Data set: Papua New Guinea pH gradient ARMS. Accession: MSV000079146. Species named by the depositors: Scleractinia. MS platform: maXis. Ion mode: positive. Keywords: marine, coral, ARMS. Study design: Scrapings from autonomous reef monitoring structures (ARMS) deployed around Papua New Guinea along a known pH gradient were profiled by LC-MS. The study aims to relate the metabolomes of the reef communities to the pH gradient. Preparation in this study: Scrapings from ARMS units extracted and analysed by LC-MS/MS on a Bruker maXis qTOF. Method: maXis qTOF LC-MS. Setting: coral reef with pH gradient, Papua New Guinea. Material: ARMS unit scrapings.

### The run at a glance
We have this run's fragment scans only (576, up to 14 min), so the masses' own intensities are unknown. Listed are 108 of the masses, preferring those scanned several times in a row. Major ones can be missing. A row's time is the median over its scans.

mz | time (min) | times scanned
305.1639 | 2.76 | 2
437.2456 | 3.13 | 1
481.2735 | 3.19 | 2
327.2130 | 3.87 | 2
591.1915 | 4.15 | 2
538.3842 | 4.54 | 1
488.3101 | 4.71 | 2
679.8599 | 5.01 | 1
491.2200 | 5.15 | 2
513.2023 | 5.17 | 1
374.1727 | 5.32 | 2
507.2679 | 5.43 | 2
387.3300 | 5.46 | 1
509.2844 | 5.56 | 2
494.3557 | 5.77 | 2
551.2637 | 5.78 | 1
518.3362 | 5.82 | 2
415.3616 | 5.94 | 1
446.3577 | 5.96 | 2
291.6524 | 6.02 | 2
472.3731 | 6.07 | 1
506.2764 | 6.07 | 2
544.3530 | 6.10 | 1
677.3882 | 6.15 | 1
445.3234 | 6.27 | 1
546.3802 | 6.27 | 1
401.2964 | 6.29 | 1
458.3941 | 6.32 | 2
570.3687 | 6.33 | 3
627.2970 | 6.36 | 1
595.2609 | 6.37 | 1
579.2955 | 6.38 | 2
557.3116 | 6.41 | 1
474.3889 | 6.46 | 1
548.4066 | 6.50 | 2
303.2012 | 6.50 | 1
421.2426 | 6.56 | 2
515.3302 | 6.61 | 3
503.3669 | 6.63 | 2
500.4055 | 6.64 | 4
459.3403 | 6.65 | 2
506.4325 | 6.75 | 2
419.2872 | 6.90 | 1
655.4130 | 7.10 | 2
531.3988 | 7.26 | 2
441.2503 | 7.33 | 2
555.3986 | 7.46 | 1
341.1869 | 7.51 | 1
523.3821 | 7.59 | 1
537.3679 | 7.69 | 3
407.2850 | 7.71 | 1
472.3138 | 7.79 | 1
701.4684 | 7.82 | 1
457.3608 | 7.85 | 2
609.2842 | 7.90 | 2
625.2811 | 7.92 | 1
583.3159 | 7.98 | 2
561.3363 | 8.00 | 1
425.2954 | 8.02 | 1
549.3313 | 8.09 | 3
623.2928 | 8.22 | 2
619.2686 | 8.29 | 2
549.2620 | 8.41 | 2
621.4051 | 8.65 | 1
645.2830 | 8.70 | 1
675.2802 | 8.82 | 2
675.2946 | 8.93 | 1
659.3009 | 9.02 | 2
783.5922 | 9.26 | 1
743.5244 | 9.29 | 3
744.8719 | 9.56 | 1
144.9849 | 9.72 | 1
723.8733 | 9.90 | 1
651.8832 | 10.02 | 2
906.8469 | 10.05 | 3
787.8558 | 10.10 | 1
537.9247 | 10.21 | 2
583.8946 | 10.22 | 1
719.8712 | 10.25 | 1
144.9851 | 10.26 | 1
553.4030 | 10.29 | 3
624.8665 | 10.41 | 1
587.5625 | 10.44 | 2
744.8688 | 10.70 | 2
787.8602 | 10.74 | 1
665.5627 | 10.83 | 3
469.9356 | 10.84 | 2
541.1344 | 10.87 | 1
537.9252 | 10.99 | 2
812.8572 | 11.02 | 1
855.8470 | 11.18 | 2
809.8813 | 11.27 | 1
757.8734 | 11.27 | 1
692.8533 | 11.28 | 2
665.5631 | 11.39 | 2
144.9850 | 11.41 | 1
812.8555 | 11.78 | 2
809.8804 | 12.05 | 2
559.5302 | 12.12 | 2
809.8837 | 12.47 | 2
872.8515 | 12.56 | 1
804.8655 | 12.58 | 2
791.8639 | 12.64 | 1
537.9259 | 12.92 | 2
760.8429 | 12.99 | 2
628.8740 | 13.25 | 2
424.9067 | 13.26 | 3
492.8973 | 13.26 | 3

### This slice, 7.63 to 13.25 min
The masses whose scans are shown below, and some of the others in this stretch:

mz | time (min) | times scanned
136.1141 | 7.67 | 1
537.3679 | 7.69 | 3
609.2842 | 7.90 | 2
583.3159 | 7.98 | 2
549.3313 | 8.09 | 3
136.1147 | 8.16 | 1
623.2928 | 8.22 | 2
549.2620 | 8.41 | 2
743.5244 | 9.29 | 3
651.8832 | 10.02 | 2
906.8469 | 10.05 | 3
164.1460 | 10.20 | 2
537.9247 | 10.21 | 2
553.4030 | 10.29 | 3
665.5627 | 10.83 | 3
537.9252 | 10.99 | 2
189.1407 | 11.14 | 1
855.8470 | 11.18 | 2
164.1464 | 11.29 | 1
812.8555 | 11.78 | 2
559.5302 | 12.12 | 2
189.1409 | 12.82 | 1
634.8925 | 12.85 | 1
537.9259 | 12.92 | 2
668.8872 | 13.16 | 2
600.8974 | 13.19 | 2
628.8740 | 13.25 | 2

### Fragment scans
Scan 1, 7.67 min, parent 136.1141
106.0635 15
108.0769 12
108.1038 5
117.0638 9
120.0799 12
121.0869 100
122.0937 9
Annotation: The ion is C9H14N+. Estimated probability 0.92.
Peaks: 120.0799 C8H10N+ (loss of CH4); 106.0635 C7H8N+ (loss of C2H6)

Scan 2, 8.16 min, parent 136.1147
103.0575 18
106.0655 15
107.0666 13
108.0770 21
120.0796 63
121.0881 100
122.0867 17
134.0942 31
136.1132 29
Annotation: The ion is C9H14N+. Estimated probability 0.92.
Peaks: 136.1132 C9H14N+ (precursor); 120.0796 C8H10N+ (loss of CH4); 106.0655 C7H8N+ (loss of C2H6)

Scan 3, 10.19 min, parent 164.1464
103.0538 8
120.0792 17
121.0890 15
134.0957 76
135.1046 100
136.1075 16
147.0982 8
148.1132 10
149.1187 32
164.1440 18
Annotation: Ion C11H18N+, likely [M+H]+ of C11H17N; structure open. Estimated probability 0.97.
Peaks: 164.1440 C11H18N+ (precursor); 148.1132 C10H14N+ (loss of CH4); 134.0957 C9H12N+ (loss of C2H6); 120.0792 C8H10N+ (loss of C3H8)

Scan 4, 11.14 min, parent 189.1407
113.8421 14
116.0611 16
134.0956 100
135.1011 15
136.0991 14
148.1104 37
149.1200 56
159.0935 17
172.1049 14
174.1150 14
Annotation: The ion is C12H17N2+. Estimated probability 0.91.
Peaks: 148.1104 C10H14N+ (loss of C2H3N); 134.0956 C9H12N+ (loss of C3H5N)

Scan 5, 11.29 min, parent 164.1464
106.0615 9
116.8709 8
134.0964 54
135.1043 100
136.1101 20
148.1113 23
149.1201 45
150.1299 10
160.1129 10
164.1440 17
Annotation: Ion C11H18N+, likely [M+H]+ of C11H17N; structure open. Estimated probability 0.96.
Peaks: 164.1440 C11H18N+ (precursor); 148.1113 C10H14N+ (loss of CH4); 134.0964 C9H12N+ (loss of C2H6)

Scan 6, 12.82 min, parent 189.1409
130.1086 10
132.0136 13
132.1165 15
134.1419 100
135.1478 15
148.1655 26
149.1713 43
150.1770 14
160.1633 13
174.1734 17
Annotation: Ion formula probably C12H17N2+. This scan alone may not settle the call. Some main peaks are unassigned, so the spectrum may be mixed.

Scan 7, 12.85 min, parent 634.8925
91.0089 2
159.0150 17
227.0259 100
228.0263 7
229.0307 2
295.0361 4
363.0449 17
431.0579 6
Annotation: Reads as inorganic or metal-containing ion. This scan alone may not settle the call. Estimated probability 0.74.

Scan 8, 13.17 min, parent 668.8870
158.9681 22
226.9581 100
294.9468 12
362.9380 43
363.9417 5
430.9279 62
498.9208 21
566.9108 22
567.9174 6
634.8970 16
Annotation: Reads as inorganic or metal-containing ion. Estimated probability 0.80.

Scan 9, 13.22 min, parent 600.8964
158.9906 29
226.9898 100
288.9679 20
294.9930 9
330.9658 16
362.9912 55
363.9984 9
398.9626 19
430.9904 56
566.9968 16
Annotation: Reads as inorganic or metal-containing ion. This scan alone may not settle the call. Estimated probability 0.76.

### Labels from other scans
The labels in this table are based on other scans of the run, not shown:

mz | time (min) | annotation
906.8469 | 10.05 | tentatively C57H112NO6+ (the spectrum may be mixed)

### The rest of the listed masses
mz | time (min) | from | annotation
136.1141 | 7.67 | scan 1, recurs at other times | C9H14N+ (perhaps background, or a peak's tail)
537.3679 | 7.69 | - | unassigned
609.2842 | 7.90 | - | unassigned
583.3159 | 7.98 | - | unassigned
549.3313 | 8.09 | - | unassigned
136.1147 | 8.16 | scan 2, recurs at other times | C9H14N+ (perhaps background, or a peak's tail)
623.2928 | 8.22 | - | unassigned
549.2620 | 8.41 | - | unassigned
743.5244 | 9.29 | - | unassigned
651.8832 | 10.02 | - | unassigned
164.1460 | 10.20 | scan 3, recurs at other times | probably C11H17N [M+H]+ (perhaps background, or a peak's tail)
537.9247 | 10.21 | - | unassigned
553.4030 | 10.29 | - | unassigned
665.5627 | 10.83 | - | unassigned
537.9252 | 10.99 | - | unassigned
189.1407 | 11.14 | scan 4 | C12H17N2+
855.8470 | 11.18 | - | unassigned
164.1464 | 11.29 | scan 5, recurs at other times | probably C11H17N [M+H]+ (perhaps background, or a peak's tail)
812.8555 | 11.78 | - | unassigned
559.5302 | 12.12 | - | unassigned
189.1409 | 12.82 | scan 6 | tentatively C12H17N2+ (the spectrum may be mixed)
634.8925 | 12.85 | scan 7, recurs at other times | probably an inorganic or metal-containing ion (perhaps background, or a peak's tail)
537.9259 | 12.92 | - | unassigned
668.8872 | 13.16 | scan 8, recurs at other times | probably an inorganic or metal-containing ion (perhaps background, or a peak's tail)
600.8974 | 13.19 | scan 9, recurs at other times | probably an inorganic or metal-containing ion (perhaps background, or a peak's tail)
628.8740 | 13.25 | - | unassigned